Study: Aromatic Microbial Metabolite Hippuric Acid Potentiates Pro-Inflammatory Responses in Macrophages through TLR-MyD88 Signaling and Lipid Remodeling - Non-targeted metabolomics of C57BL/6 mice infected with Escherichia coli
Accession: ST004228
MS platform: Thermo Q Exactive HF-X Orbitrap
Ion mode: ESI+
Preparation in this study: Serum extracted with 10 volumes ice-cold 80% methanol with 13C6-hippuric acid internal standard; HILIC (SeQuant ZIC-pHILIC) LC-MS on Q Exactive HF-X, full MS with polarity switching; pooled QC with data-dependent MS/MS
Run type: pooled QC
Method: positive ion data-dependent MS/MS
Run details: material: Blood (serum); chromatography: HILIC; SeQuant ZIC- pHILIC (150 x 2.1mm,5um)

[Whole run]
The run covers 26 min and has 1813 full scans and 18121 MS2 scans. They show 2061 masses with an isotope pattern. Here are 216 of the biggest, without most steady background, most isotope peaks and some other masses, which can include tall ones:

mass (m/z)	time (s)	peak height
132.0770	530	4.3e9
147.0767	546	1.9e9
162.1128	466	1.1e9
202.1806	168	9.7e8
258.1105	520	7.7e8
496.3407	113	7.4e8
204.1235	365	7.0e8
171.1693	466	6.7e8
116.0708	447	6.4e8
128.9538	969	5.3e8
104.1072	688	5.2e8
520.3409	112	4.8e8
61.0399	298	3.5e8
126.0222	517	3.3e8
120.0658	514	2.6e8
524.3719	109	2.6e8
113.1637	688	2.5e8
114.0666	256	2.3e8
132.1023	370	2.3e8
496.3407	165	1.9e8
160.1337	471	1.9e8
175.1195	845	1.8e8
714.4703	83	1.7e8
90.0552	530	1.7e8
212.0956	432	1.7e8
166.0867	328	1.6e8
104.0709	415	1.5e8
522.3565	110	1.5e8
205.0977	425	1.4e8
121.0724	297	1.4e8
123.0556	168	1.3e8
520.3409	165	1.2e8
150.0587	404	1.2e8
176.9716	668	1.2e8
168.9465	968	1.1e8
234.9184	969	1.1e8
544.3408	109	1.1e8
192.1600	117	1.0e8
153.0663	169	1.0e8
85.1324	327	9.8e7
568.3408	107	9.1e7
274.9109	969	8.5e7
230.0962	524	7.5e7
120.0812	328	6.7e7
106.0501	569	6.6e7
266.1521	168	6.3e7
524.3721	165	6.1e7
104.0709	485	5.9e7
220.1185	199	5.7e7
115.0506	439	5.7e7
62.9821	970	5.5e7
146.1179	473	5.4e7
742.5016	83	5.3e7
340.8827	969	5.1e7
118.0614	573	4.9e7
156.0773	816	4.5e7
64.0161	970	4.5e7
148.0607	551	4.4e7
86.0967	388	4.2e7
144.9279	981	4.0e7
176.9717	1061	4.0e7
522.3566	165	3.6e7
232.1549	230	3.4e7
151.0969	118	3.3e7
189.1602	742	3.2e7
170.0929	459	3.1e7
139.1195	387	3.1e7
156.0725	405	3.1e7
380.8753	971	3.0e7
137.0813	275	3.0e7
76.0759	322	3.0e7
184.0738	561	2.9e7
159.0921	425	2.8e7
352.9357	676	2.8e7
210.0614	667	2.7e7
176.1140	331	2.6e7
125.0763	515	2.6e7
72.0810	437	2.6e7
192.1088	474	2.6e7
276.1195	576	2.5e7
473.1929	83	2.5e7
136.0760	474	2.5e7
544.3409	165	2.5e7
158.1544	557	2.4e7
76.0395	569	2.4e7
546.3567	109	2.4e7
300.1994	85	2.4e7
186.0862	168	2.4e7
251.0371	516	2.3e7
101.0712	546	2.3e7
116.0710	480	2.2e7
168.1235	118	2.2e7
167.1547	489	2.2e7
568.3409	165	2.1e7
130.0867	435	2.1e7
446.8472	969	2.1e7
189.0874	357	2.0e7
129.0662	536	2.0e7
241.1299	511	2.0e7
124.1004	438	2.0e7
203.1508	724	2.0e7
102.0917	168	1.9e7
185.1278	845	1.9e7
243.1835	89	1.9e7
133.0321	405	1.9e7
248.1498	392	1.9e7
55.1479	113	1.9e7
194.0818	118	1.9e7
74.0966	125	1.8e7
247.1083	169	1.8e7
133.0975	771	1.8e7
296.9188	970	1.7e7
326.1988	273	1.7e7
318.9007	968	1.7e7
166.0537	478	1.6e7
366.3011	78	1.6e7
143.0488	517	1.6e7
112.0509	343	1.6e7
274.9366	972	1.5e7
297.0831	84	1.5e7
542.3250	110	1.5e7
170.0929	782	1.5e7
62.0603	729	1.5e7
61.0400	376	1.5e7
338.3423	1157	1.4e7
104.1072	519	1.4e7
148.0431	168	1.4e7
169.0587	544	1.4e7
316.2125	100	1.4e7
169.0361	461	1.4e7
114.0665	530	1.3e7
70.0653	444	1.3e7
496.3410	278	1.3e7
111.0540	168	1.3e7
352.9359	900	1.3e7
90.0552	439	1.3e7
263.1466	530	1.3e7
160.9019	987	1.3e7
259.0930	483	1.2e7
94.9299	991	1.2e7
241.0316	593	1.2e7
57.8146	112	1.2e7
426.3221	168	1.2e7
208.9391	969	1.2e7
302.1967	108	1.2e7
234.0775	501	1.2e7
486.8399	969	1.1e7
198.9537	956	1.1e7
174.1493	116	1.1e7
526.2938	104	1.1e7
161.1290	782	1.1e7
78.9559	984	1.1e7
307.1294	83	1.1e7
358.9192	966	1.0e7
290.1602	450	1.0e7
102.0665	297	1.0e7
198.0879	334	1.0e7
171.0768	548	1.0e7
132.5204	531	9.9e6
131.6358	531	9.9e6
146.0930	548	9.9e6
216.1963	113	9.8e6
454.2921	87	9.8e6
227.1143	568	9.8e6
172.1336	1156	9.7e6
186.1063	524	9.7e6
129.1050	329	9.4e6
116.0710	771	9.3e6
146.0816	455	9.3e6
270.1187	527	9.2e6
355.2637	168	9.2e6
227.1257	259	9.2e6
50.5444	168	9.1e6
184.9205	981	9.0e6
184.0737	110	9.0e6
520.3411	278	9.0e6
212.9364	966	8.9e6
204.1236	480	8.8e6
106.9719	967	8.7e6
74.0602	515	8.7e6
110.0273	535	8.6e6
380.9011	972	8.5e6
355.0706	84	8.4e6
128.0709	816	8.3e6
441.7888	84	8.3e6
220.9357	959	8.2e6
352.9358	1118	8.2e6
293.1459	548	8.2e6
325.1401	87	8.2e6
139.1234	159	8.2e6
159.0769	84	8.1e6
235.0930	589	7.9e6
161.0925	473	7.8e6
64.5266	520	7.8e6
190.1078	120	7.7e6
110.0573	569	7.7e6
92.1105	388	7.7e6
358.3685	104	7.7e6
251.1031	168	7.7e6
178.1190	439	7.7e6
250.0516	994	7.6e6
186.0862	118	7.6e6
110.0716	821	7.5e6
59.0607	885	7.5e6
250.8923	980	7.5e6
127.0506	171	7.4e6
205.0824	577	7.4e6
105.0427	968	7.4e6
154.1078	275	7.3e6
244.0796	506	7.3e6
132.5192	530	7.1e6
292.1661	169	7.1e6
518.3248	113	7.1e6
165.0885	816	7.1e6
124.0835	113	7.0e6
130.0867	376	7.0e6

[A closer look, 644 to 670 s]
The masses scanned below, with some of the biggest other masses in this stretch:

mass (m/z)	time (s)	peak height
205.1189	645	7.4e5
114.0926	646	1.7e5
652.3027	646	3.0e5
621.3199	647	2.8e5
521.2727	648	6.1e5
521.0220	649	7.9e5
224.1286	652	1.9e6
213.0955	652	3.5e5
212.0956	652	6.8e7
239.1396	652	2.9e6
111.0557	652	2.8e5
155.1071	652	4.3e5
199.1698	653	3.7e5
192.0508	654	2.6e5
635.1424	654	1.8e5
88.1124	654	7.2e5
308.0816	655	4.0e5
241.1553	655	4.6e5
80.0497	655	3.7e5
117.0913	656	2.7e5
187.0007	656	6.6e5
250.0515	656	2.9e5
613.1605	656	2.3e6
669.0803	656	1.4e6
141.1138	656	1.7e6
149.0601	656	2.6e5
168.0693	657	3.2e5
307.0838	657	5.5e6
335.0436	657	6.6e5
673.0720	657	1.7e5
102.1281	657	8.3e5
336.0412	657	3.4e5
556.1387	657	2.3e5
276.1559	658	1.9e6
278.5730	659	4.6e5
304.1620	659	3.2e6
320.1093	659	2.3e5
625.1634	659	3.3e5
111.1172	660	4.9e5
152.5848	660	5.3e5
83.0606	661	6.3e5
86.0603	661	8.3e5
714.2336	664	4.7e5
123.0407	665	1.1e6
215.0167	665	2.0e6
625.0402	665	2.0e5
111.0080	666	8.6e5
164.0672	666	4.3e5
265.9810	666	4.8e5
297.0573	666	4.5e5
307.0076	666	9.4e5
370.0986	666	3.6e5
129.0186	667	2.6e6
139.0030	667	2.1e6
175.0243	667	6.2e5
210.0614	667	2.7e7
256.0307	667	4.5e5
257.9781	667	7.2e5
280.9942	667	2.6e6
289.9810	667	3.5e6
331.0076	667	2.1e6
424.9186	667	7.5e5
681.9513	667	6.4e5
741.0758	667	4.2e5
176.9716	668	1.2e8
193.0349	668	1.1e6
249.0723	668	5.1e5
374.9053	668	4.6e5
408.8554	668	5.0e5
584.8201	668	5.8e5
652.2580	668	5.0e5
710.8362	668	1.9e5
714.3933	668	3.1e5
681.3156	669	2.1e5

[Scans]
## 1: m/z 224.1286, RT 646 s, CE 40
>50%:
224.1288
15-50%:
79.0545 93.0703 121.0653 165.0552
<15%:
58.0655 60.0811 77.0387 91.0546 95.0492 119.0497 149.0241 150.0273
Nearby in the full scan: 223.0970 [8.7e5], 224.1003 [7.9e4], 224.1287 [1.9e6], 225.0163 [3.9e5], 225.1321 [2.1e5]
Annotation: Ion formula C12H18NO3+; adduct and structure open.
Chance of each structure for C12H18NO3 [M]+: tyrosine betaine, C[N+](C)(C)C(Cc1ccc(O)cc1)C(=O)O (0.10); C[N+](C)(C)CC(OC(=O)O)c1ccccc1 (in silico) (0.05); something else (0.85)
Fragment ions: 224.1288 C12H18NO3+ (precursor); 165.0552 C9H9O3+; 121.0653 C8H9O+; 119.0497 C8H7O+; 95.0492 C6H7O+; 93.0703 C7H9+; 91.0546 C7H7+; 79.0545 C6H7+; 77.0387 C6H5+; 60.0811 C3H10N+; 58.0655 C3H8N+

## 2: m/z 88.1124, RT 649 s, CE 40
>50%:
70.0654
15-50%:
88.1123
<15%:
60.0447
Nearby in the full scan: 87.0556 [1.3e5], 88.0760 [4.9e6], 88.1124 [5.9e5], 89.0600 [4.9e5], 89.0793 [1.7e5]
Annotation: Best ion formula, uncertain: C5H14N+. The spectrum may be mixed.

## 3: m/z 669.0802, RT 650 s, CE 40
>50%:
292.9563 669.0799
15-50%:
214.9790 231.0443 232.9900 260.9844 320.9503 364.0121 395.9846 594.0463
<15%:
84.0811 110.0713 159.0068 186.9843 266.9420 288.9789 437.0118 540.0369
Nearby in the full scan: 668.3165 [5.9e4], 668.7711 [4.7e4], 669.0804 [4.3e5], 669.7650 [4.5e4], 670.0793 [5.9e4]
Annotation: Neutral losses: C5H7NO3 to 540.0369. Low-mass fragments fit 110.0713 C5H8N3+, 84.0811 C5H10N+.

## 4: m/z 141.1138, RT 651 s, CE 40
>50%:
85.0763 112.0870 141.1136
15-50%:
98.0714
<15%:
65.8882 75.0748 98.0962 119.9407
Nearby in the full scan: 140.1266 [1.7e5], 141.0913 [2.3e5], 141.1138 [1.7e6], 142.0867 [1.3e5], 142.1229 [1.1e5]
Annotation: Likely Methenamine, C1N2CN3CN1CN(C2)C3 or a close isomer (C6H12N4, [M+H]+). Likely class: Diazinanes.
Chance of each structure for C6H12N4 [M+H]+: Methenamine, C1N2CN3CN1CN(C2)C3 (0.43); something else (0.57)
Fragment ions: 141.1136 C6H13N4+ (precursor); 112.0870 C5H10N3+; 98.0714 C4H8N3+; 85.0763 C4H9N2+

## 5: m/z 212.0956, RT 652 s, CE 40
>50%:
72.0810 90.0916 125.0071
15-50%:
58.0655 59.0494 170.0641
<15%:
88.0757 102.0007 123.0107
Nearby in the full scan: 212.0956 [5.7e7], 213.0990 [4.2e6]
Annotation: Likely formula C7H17NO4S ([M+H]+, ion C7H18NO4S+).
Chance of each structure for C7H17NO4S [M+H]+: C[N+](C)(CCO)CCCS(=O)(=O)[O-] (0.36); CCN(CCO)CCCS(=O)(=O)O (in silico) (0.04); something else (0.60)
Fragment ions: 123.0107 C3H7O3S+; 102.0007 C3H4NOS+; 90.0916 C4H12NO+; 88.0757 C4H10NO+; 72.0810 C4H10N+; 59.0494 C3H7O+; 58.0655 C3H8N+

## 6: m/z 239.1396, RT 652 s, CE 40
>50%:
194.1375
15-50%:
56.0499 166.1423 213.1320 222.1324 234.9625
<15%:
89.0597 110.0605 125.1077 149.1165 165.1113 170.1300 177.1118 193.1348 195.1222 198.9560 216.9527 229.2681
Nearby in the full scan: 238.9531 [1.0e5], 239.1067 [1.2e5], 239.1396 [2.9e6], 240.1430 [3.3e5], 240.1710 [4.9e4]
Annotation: Best ion formula, uncertain: C12H19N2O3+. Another ion of the same compound would help confirm this. Much of the strong signal is not assigned to this ion.

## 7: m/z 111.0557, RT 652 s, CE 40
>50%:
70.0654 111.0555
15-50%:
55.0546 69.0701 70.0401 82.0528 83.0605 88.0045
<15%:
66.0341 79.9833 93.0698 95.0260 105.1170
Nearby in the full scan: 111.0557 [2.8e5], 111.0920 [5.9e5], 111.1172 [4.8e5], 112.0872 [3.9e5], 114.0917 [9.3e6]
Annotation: Likely formula C5H6N2O ([M+H]+, ion C5H7N2O+). The spectrum may be mixed.

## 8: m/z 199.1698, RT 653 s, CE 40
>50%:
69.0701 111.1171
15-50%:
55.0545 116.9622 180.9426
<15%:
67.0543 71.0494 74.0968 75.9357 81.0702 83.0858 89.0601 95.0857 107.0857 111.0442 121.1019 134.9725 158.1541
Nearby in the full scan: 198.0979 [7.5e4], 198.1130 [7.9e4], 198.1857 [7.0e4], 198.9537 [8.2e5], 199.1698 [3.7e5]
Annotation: Ion formula C12H23O2+; adduct and structure open.
Fragment ions: 121.1019 C9H13+; 111.1171 C8H15+; 107.0857 C8H11+; 95.0857 C7H11+; 83.0858 C6H11+; 81.0702 C6H9+; 71.0494 C4H7O+; 69.0701 C5H9+; 67.0543 C5H7+; 55.0545 C4H7+

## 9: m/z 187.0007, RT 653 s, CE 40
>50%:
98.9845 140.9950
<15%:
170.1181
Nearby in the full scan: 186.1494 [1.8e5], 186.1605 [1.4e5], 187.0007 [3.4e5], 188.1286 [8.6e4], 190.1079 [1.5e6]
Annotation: Likely 3-phosphoglyceric acid, O=C(O)C(O)COP(=O)(O)O (C3H7O7P, [M+H]+).
Chance of each structure for C3H7O7P [M+H]+: 3-phosphoglyceric acid, O=C(O)C(O)COP(=O)(O)O (0.72); 2-phosphoglyceric acid, O=C(O)C(CO)OP(=O)(O)O (0.07); something else (0.21)
Fragment ions: 140.9950 C2H6O5P+; 98.9845 H4O4P+

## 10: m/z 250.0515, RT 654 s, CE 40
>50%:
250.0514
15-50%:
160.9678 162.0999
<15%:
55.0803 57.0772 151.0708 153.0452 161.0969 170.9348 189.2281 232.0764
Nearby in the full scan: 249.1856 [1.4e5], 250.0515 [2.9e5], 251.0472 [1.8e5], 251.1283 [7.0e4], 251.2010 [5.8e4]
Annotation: Ion formula C7H17KNO4S+; adduct and structure open. Another ion of the same compound would help confirm this.

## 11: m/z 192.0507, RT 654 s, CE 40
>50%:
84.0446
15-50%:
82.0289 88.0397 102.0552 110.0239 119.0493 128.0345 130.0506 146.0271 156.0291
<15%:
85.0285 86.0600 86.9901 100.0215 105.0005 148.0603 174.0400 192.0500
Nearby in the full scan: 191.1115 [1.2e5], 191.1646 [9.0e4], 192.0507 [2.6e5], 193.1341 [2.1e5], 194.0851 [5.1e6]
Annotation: Tentatively Carboxyglutamic acid, NC(CC(C(=O)O)C(=O)O)C(=O)O (C6H9NO6, [M+H]+). Likely class: Carboxylic acids and derivatives.
Chance of each structure for C6H9NO6 [M+H]+: Carboxyglutamic acid, NC(CC(C(=O)O)C(=O)O)C(=O)O (0.51); something else (0.49)
Fragment ions: 192.0500 C6H10NO6+ (precursor); 174.0400 C6H8NO5+; 156.0291 C6H6NO4+; 148.0603 C5H10NO4+; 130.0506 C5H8NO3+; 128.0345 C5H6NO3+; 110.0239 C5H4NO2+; 102.0552 C4H8NO2+; 88.0397 C3H6NO2+; 86.0600 C4H8NO+; 85.0285 C4H5O2+; 84.0446 C4H6NO+; 82.0289 C4H4NO+

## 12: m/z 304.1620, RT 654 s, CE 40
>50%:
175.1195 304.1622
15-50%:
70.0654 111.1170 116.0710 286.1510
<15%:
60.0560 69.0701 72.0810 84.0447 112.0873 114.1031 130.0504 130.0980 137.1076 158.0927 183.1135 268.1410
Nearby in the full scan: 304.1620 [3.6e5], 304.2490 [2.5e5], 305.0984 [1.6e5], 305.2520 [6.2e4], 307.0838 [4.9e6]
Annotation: Likely formula C11H21N5O5 ([M+H]+, ion C11H22N5O5+).
Chance of each structure for C11H21N5O5 [M+H]+: gamma-Glutamylarginine, N=C(N)NCCCC(NC(=O)CCC(N)C(=O)O)C(=O)O (0.45); something else (0.55)
Fragment ions: 304.1622 C11H22N5O5+ (precursor); 286.1510 C11H20N5O4+; 268.1410 C11H18N5O3+; 183.1135 C9H15N2O2+; 175.1195 C6H15N4O2+; 158.0927 C6H12N3O2+; 137.1076 C8H13N2+; 130.0980 C5H12N3O+; 130.0504 C5H8NO3+; 116.0710 C5H10NO2+; 114.1031 C5H12N3+; 112.0873 C5H10N3+; 111.1170 C8H15+; 84.0447 C4H6NO+; 72.0810 C4H10N+; 70.0654 C4H8N+; 69.0701 C5H9+

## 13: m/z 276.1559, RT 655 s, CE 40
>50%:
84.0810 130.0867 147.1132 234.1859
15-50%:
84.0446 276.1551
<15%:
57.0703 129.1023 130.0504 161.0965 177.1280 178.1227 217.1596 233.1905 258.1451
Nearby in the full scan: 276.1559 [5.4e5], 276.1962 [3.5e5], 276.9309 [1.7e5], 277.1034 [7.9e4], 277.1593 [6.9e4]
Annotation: Likely NC(CCCCNC(=O)CCC(N)C(=O)O)C(=O)O or a close isomer (C11H21N3O5, [M+H]+).
Fragment ions: 276.1551 C11H22N3O5+ (precursor); 258.1451 C11H20N3O4+; 147.1132 C6H15N2O2+; 130.0867 C6H12NO2+; 130.0504 C5H8NO3+; 129.1023 C6H13N2O+; 84.0810 C5H10N+; 84.0446 C4H6NO+; 57.0703 C4H9+

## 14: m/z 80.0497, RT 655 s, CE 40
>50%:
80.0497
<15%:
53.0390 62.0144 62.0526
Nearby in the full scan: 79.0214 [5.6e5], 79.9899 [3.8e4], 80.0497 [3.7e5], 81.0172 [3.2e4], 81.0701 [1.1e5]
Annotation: Ion formula C5H6N+; adduct and structure open.
Fragment ions: 80.0497 C5H6N+ (precursor); 53.0390 C4H5+

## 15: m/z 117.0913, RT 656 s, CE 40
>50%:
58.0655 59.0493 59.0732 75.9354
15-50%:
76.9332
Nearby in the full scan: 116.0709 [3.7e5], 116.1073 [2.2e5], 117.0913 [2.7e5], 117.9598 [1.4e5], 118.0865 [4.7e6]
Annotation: Best ion formula, uncertain: C6H13O2+. May be an in-source fragment. Much of the strong signal is not assigned to this ion.

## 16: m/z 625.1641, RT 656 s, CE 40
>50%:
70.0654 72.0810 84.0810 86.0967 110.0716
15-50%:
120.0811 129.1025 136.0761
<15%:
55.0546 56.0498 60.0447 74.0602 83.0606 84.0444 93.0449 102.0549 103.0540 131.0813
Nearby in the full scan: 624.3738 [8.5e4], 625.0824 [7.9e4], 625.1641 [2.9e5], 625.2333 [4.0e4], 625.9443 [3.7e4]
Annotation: Low-mass fragments fit 136.0761 C8H10NO+, 131.0813 C5H11N2O2+, 129.1025 C6H13N2O+, 120.0811 C8H10N+, 110.0716 C5H8N3+, 103.0540 C8H7+, 102.0549 C4H8NO2+, 93.0449 C5H5N2+, 86.0967 C5H12N+, 84.0810 C5H10N+, 84.0444 C4H6NO+, 83.0606 C4H7N2+, 74.0602 C3H8NO+, 72.0810 C4H10N+, 70.0654 C4H8N+, 60.0447 C2H6NO+, 56.0498 C3H6N+, 55.0546 C4H7+. Often a marker: 136.0761 (tyrosine immonium), 120.0811 (phenylalanine immonium), 110.0716 (histidine immonium); isomers are possible. Tentative formulas, best first: C25H29N4O15+ 0.11.

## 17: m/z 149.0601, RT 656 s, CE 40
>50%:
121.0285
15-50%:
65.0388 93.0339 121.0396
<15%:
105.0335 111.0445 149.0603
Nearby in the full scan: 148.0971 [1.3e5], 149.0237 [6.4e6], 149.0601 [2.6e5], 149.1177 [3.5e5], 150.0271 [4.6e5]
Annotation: Ion formula C9H9O2+; adduct and structure open.
Chance of each structure for C9H10O3 [M+H-H2O]+: Ethyl salicylate, CCOC(=O)c1ccccc1O (0.20); 2-Ethoxybenzoic acid, CCOc1ccccc1C(=O)O (0.03); something else (0.77)
Fragment ions: 149.0603 C9H9O2+ (precursor); 121.0285 C7H5O2+; 111.0445 C6H7O2+; 105.0335 C7H5O+; 93.0339 C6H5O+; 65.0388 C5H5+

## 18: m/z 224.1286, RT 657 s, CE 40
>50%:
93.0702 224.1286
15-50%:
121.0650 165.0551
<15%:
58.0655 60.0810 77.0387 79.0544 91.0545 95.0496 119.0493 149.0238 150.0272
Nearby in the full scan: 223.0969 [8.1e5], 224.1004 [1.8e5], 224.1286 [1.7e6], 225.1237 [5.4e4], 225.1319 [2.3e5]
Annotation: Ion formula C12H18NO3+; adduct and structure open.
Chance of each structure for C12H18NO3 [M]+: tyrosine betaine, C[N+](C)(C)C(Cc1ccc(O)cc1)C(=O)O (0.10); C[N+](C)(C)CC(OC(=O)O)c1ccccc1 (in silico) (0.05); something else (0.85)
Fragment ions: 224.1286 C12H18NO3+ (precursor); 165.0551 C9H9O3+; 121.0650 C8H9O+; 119.0493 C8H7O+; 95.0496 C6H7O+; 93.0702 C7H9+; 91.0545 C7H7+; 79.0544 C6H7+; 77.0387 C6H5+; 60.0810 C3H10N+; 58.0655 C3H8N+

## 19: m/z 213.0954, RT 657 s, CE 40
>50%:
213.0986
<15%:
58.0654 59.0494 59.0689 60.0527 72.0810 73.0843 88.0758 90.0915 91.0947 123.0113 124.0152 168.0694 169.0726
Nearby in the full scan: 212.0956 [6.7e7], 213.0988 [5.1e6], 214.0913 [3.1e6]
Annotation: Low-mass fragments fit 90.0915 C4H12NO+, 88.0758 C4H10NO+, 59.0494 C3H7O+, 58.0654 C3H8N+. The spectrum may be mixed.

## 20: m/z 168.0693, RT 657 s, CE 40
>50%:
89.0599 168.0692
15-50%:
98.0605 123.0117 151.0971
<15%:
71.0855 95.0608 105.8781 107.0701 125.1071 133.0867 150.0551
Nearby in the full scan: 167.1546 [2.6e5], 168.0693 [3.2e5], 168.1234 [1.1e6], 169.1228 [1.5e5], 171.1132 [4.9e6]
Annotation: Best ion formula, uncertain: C5H14NO3S+. This spectrum alone may not be enough to confirm it. The spectrum may be mixed.
Chance of each structure for C5H13NO3S [M+H]+: 3-(dimethylamino)propane-1-sulfonic acid, CN(C)CCCS(=O)(=O)O (0.35); 3-(ethylamino)propane-1-sulfonic acid, CCNCCCS(=O)(=O)O (0.03); something else (0.62)
Fragment ions: 168.0692 C5H14NO3S+ (precursor); 123.0117 C3H7O3S+; 107.0701 C4H11O3+; 98.0605 C5H8NO+; 89.0599 C4H9O2+; 71.0855 C5H11+

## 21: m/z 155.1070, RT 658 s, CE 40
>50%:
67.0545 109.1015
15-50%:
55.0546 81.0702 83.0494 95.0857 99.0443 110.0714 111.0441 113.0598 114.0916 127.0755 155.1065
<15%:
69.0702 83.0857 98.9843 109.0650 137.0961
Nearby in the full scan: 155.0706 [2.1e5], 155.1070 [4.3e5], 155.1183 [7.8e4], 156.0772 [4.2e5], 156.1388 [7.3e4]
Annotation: Ion formula C9H15O2+; adduct and structure open.
Fragment ions: 155.1065 C9H15O2+ (precursor); 137.0961 C9H13O+; 127.0755 C7H11O2+; 113.0598 C6H9O2+; 111.0441 C6H7O2+; 109.1015 C8H13+; 109.0650 C7H9O+; 99.0443 C5H7O2+; 95.0857 C7H11+; 83.0857 C6H11+; 83.0494 C5H7O+; 81.0702 C6H9+; 69.0702 C5H9+; 67.0545 C5H7+; 55.0546 C4H7+

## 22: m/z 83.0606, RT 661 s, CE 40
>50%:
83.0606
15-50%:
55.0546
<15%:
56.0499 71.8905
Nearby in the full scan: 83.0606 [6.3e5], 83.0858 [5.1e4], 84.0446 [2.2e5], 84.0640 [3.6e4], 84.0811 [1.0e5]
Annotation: Likely formula C4H6N2 ([M+H]+, ion C4H7N2+).

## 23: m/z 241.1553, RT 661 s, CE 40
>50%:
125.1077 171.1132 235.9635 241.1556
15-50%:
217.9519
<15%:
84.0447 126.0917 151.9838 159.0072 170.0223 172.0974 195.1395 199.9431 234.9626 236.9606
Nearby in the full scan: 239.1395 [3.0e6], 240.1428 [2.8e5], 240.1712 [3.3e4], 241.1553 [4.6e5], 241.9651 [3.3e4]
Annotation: Best ion formula, uncertain: C12H21N2O3+.
Fragment ions: 241.1556 C12H21N2O3+ (precursor); 172.0974 C8H14NO3+; 171.1132 C8H15N2O2+; 126.0917 C7H12NO+; 125.1077 C7H13N2+; 84.0447 C4H6NO+

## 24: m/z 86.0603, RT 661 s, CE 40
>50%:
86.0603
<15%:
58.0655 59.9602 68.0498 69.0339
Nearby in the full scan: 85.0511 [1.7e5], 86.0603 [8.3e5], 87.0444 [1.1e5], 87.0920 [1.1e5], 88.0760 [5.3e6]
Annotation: Likely formula C4H7NO ([M+H]+, ion C4H8NO+). A better scan would help confirm this.
Chance of each structure: Methacrylamide, C=C(C)C(N)=O as [M+H]+ (0.16); gamma-Aminobutyric acid, NCCCC(=O)O as [M+H-H2O]+ (0.03); crotonoamide, CC=CC(N)=O as [M+H]+ (0.03); something else (0.78)
Fragment ions: 86.0603 C4H8NO+ (precursor); 69.0339 C4H5O+; 68.0498 C4H6N+; 58.0655 C3H8N+

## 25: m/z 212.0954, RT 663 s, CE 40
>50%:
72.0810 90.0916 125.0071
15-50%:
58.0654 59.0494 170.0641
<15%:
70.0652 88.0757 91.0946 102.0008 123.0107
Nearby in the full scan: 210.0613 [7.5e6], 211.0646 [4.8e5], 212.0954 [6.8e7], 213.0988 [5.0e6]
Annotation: Likely formula C7H17NO4S ([M+H]+, ion C7H18NO4S+).
Chance of each structure for C7H17NO4S [M+H]+: C[N+](C)(CCO)CCCS(=O)(=O)[O-] (0.36); CCN(CCO)CCCS(=O)(=O)O (in silico) (0.04); something else (0.60)
Fragment ions: 123.0107 C3H7O3S+; 102.0008 C3H4NOS+; 90.0916 C4H12NO+; 88.0757 C4H10NO+; 72.0810 C4H10N+; 70.0652 C4H8N+; 59.0494 C3H7O+; 58.0654 C3H8N+

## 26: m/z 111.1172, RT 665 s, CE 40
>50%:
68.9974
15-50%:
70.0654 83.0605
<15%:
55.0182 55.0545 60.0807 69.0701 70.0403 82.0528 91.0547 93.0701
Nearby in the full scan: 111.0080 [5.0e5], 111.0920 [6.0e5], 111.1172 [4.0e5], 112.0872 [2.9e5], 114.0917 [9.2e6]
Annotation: Low-mass fragments fit 69.0701 C5H9+, 55.0545 C4H7+. The spectrum may be mixed.

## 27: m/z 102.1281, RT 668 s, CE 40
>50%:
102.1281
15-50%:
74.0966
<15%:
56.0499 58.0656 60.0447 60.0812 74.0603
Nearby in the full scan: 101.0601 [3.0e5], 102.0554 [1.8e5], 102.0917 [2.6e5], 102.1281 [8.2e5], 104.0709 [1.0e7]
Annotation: Likely formula C6H15N ([M+H]+, ion C6H16N+).
Chance of each structure for C6H15N [M+H]+: Triethylamine, CCN(CC)CC (0.42); something else (0.58)
Fragment ions: 102.1281 C6H16N+ (precursor); 74.0966 C4H12N+; 60.0812 C3H10N+; 58.0656 C3H8N+

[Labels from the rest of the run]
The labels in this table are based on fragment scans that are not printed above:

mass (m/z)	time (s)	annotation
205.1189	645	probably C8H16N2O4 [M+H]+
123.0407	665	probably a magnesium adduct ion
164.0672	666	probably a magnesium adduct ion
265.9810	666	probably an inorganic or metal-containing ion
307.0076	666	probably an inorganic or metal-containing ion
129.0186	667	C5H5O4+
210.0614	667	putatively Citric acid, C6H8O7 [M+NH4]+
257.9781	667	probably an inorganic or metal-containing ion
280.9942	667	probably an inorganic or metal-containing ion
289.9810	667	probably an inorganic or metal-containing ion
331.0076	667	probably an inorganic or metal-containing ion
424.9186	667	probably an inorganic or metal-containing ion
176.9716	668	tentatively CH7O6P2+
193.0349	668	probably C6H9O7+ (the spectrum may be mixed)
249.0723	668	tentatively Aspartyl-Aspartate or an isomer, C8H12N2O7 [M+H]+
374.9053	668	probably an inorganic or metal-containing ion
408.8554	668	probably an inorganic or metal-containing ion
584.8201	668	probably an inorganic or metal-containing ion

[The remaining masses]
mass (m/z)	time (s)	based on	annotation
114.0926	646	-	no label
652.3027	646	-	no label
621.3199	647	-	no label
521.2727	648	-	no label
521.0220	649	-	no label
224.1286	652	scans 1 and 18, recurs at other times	C12H18NO3+ (perhaps background, or a peak's tail)
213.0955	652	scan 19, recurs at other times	no label (perhaps background, or a peak's tail)
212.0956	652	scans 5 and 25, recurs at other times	probably C7H17NO4S [M+H]+ (perhaps background, or a peak's tail)
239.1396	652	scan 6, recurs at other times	tentatively C12H19N2O3+ (the spectrum may be mixed) (perhaps background, or a peak's tail)
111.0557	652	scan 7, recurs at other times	probably C5H6N2O [M+H]+ (the spectrum may be mixed) (perhaps background, or a peak's tail)
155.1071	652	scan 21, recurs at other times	C9H15O2+ (perhaps background, or a peak's tail)
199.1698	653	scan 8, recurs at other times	C12H23O2+ (perhaps background, or a peak's tail)
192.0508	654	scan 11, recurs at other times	tentatively Carboxyglutamic acid, C6H9NO6 [M+H]+ (perhaps background, or a peak's tail)
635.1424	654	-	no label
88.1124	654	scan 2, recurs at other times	tentatively C5H14N+ (the spectrum may be mixed) (perhaps background, or a peak's tail)
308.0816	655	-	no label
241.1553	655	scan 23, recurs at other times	tentatively C12H21N2O3+ (perhaps background, or a peak's tail)
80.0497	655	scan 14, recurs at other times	C5H6N+ (perhaps background, or a peak's tail)
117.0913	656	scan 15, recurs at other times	tentatively C6H13O2+ (the spectrum may be mixed) (perhaps background, or a peak's tail)
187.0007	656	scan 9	likely 3-phosphoglyceric acid, C3H7O7P [M+H]+
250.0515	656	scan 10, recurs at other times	probably C7H17KNO4S+ (perhaps background, or a peak's tail)
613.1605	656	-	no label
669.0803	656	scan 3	no label
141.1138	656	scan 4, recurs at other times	likely Methenamine or an isomer, C6H12N4 [M+H]+, usually a lab contaminant (perhaps background, or a peak's tail)
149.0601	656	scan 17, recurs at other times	C9H9O2+ (perhaps background, or a peak's tail)
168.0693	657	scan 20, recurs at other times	tentatively C5H14NO3S+ (the spectrum may be mixed) (perhaps background, or a peak's tail)
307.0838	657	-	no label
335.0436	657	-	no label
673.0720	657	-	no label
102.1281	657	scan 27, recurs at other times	probably C6H15N [M+H]+ (perhaps background, or a peak's tail)
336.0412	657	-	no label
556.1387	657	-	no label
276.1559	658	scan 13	likely NC(CCCCNC(=O)CCC(N)C(=O)O)C(=O)O or an isomer, C11H21N3O5 [M+H]+
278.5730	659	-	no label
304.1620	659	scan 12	probably C11H21N5O5 [M+H]+
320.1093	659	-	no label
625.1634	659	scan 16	no label
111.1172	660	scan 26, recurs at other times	no label (perhaps background, or a peak's tail)
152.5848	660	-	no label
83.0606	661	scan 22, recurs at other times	probably C4H6N2 [M+H]+ (perhaps background, or a peak's tail)
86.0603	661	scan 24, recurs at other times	probably C4H7NO [M+H]+ (perhaps background, or a peak's tail)
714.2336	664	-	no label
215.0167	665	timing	probably [M+Na]+ of the molecule that gives 210.0614 (putatively Citric acid)
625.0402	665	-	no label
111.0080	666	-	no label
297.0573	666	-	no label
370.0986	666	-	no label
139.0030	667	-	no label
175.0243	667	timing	probably [M+H-H2O]+ of the molecule that gives 210.0614 (putatively Citric acid)
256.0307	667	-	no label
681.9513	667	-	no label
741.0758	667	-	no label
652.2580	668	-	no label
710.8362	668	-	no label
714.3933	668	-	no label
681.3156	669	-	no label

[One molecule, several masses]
- At 667 s, 3 masses probably come from one molecule, putatively Citric acid (C6H8O7): 210.0614 [M+NH4]+, 215.0167 [M+Na]+ and 175.0243 [M+H-H2O]+.